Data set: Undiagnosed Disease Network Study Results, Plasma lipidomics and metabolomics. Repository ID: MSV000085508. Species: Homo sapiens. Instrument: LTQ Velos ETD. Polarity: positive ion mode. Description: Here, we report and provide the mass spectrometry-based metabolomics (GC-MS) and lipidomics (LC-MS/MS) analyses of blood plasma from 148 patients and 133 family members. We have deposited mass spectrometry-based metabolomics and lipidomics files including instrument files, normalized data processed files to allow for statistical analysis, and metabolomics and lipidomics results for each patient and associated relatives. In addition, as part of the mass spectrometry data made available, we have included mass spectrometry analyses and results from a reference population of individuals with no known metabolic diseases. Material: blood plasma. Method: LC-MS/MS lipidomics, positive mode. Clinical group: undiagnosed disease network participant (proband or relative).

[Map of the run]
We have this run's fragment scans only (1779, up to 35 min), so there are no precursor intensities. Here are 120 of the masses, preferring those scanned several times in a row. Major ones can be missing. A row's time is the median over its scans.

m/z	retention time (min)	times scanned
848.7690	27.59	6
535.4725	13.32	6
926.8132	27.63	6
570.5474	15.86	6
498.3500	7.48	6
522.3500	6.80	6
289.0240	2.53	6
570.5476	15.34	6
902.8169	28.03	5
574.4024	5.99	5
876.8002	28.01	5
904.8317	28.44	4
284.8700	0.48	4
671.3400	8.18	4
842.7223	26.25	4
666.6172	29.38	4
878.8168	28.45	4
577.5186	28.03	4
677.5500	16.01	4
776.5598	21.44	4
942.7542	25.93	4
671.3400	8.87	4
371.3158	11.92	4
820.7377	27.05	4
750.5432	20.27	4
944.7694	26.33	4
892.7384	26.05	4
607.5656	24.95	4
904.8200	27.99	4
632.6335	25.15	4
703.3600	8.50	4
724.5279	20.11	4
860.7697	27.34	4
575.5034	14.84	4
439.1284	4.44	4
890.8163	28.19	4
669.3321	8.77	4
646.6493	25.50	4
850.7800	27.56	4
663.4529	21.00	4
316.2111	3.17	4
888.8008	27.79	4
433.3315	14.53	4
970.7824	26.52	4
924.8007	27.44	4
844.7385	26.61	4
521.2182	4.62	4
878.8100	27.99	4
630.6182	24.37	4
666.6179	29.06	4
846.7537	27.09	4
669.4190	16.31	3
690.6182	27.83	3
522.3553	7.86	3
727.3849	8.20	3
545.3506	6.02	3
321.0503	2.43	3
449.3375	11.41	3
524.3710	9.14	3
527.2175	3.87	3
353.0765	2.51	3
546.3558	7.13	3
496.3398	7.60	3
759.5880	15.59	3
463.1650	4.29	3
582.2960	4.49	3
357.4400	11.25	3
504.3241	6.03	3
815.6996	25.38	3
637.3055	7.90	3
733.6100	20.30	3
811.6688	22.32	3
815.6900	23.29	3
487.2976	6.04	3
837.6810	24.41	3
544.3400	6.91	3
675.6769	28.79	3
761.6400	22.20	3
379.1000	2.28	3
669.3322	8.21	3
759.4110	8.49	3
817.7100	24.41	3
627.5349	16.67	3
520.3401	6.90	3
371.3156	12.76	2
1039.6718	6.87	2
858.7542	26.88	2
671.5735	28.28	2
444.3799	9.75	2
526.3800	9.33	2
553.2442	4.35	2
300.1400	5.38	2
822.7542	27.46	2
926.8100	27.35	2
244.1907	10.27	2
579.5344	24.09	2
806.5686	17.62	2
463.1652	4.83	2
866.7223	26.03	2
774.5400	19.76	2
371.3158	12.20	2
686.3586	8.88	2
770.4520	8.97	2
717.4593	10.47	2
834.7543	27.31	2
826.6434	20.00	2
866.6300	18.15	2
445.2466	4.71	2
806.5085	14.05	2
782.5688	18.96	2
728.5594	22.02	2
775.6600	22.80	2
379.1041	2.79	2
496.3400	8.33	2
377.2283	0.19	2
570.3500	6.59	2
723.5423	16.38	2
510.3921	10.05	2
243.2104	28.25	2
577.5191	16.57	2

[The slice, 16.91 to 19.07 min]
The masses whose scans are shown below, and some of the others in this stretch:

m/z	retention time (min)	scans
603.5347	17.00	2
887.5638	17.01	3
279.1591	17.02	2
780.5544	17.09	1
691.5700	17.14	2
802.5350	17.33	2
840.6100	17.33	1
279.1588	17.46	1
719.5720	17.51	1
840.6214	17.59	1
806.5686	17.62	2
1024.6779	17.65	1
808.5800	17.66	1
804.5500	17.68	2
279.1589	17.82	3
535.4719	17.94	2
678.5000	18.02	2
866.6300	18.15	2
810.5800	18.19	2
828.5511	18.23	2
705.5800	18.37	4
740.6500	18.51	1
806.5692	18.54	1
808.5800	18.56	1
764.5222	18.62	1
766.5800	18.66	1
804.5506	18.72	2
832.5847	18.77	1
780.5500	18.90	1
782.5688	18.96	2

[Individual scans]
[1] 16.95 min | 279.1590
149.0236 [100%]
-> Likely formula C16H22O4 ([M+H]+, ion C16H23O4+).
Ranked candidates for C16H22O4 [M+H]+:
0.27 Dibutyl phthalate, CCCCOC(=O)c1ccccc1C(=O)OCCCC
0.08 Diisobutyl phthalate, CC(C)COC(=O)c1ccccc1C(=O)OCC(C)C
0.07 Octyl hydrogen phthalate, CCCCCCCCOC(=O)c1ccccc1C(=O)O
0.58 something else
Fragment ions:
149.0236: C8H5O3+

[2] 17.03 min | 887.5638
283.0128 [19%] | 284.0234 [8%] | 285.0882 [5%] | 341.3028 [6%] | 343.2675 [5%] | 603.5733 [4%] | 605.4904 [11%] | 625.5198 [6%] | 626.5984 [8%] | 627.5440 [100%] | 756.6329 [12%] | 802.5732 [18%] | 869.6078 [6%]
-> Tentative composition C47H84O13P+.

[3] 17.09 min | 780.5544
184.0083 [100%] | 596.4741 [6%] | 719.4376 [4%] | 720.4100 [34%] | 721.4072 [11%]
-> Tentative composition C44H79NO8P+.

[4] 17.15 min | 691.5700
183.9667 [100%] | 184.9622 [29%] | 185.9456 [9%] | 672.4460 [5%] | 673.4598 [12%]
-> Likely inorganic or metal-containing ion.

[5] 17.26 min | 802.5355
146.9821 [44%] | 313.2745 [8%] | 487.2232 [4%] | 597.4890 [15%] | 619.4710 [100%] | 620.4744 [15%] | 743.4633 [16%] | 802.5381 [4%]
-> Likely formula C44H78NO8P ([M+Na]+, ion C44H78NNaO8P+).
Fragment ions:
802.5381: precursor
743.4633: C41H69NaO8P+ loss of C3H9N
597.4890: C39H65O4+
487.2232: C25H37NaO6P+
313.2745: C19H37O3+
146.9821: C2H5NaO4P+

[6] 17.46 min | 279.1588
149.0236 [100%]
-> Likely formula C16H22O4 ([M+H]+, ion C16H23O4+).
Ranked candidates for C16H22O4 [M+H]+:
0.27 Dibutyl phthalate, CCCCOC(=O)c1ccccc1C(=O)OCCCC
0.07 Diisobutyl phthalate, CC(C)COC(=O)c1ccccc1C(=O)OCC(C)C
0.07 Octyl hydrogen phthalate, CCCCCCCCOC(=O)c1ccccc1C(=O)O
0.59 something else
Fragment ions:
149.0236: C8H5O3+

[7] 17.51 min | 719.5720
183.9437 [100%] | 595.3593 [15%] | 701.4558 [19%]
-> Tentative composition C39H80N2O7P+. A better scan would help confirm this. Some main peaks are unassigned, so the spectrum may be mixed.

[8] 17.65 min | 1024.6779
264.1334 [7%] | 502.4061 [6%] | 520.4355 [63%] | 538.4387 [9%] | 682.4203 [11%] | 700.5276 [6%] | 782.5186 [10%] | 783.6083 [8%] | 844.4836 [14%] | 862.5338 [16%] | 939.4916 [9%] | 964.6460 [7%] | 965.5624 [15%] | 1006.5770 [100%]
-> Tentative composition C52H98NO18+. A better scan would help confirm this. Some main peaks are unassigned, so the spectrum may be mixed.

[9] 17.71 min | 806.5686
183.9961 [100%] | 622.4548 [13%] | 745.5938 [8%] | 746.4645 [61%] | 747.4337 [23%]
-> Tentative composition C46H81NO8P+.

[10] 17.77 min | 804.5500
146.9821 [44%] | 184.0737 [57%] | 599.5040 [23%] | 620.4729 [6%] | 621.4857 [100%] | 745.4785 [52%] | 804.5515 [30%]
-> Likely formula C44H80NO8P ([M+Na]+, ion C44H80NNaO8P+).
Fragment ions:
804.5515: precursor
745.4785: C41H71NaO8P+ loss of C3H9N
599.5040: C39H67O4+
146.9821: C2H5NaO4P+

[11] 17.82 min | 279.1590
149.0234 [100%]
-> Likely formula C16H22O4 ([M+H]+, ion C16H23O4+). A better scan would help confirm this.
Ranked candidates for C16H22O4 [M+H]+:
0.27 Diisobutyl phthalate, CC(C)COC(=O)c1ccccc1C(=O)OCC(C)C
0.08 Dibutyl phthalate, CCCCOC(=O)c1ccccc1C(=O)OCCCC
0.06 Octyl hydrogen phthalate, CCCCCCCCOC(=O)c1ccccc1C(=O)O
0.59 something else
Fragment ions:
149.0234: C8H5O3+

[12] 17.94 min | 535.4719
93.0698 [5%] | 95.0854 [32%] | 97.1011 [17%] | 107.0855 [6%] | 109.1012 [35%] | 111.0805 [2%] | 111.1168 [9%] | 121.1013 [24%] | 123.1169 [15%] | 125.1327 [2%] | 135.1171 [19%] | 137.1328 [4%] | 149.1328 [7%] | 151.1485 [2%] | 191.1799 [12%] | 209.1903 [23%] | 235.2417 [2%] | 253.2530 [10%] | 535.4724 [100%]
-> The ion is C34H63O4+.
Fragment ions:
535.4724: precursor
253.2530: C17H33O+
235.2417: C17H31+
209.1903: C14H25O+
191.1799: C14H23+
151.1485: C11H19+
149.1328: C11H17+
137.1328: C10H17+
135.1171: C10H15+
125.1327: C9H17+
123.1169: C9H15+
121.1013: C9H13+
111.1168: C8H15+
111.0805: C7H11O+
109.1012: C8H13+
107.0855: C8H11+
97.1011: C7H13+
95.0854: C7H11+
93.0698: C7H9+

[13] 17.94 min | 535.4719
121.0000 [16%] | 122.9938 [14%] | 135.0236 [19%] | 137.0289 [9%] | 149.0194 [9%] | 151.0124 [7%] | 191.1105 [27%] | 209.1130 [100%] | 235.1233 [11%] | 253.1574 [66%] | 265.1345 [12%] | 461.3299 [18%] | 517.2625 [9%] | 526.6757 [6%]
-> Tentative composition C34H63O4+. A better scan would help confirm this. Some main peaks are unassigned, so the spectrum may be mixed.

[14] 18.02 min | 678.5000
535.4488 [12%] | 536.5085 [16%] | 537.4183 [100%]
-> Likely inorganic or metal-containing ion. A better scan would help confirm this.

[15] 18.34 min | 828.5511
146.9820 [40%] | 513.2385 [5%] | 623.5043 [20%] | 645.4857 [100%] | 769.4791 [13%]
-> Likely formula C46H80NO8P ([M+Na]+, ion C46H80NNaO8P+).
Fragment ions:
769.4791: C43H71NaO8P+ loss of C3H9N
623.5043: C41H67O4+
513.2385: C27H39NaO6P+
146.9820: C2H5NaO4P+

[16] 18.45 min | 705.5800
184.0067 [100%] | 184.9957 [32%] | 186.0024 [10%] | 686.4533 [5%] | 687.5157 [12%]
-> Tentative composition C40H82O7P+. A better scan would help confirm this.

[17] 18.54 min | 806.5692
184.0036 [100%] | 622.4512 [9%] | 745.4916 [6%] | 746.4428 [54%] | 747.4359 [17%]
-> Tentatively the lipid PC 38:6 (C46H80NO8P, [M+H]+). A better scan would help confirm this.

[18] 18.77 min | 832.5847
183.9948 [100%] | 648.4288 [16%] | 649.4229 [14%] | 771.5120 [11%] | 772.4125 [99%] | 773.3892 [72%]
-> Tentative composition C48H83NO8P+. A better scan would help confirm this. Some main peaks are unassigned, so the spectrum may be mixed.

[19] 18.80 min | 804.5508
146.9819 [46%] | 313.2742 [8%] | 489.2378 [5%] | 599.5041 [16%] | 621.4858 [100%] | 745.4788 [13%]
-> Likely formula C44H80NO8P ([M+Na]+, ion C44H80NNaO8P+).
Fragment ions:
745.4788: C41H71NaO8P+ loss of C3H9N
599.5041: C39H67O4+
489.2378: C25H39NaO6P+
313.2742: C19H37O3+
146.9819: C2H5NaO4P+

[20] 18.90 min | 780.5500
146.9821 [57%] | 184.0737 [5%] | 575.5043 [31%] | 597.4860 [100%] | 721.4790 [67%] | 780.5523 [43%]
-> Likely formula C42H80NO8P ([M+Na]+, ion C42H80NNaO8P+).
Fragment ions:
780.5523: precursor
721.4790: C39H71NaO8P+ loss of C3H9N
575.5043: C37H67O4+
146.9821: C2H5NaO4P+

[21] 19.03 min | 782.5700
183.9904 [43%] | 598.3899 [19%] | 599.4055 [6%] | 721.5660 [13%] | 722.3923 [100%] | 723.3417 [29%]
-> Tentative composition C44H81NO8P+. Some main peaks are unassigned, so the spectrum may be mixed.

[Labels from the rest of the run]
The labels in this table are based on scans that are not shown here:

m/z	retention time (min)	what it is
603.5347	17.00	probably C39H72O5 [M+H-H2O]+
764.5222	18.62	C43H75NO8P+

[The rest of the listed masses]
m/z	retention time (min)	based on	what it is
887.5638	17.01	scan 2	tentatively C47H84O13P+
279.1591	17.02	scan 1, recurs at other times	probably C16H22O4 [M+H]+ (perhaps background, or a peak's tail)
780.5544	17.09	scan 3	tentatively C44H79NO8P+
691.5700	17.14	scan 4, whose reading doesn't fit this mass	unknown
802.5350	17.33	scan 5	probably C44H78NO8P [M+Na]+
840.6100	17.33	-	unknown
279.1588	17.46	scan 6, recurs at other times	probably C16H22O4 [M+H]+ (perhaps background, or a peak's tail)
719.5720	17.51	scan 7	tentatively C39H80N2O7P+ (the spectrum may be mixed)
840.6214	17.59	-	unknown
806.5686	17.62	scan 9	tentatively C46H81NO8P+
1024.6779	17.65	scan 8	tentatively C52H98NO18+ (the spectrum may be mixed)
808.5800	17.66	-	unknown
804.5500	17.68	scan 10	probably C44H80NO8P [M+Na]+
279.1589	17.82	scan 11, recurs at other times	probably C16H22O4 [M+H]+ (perhaps background, or a peak's tail)
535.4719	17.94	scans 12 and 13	C34H63O4+
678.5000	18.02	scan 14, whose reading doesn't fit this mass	unknown
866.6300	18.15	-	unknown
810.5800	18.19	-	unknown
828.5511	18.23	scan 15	probably C46H80NO8P [M+Na]+
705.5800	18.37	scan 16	tentatively C40H82O7P+
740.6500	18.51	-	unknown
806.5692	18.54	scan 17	tentatively PC 38:6, C46H80NO8P [M+H]+
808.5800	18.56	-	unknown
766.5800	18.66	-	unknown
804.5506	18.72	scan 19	probably C44H80NO8P [M+Na]+
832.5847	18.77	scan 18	tentatively C48H83NO8P+ (the spectrum may be mixed)
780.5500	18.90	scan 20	probably C42H80NO8P [M+Na]+
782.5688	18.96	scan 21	tentatively C44H81NO8P+ (the spectrum may be mixed)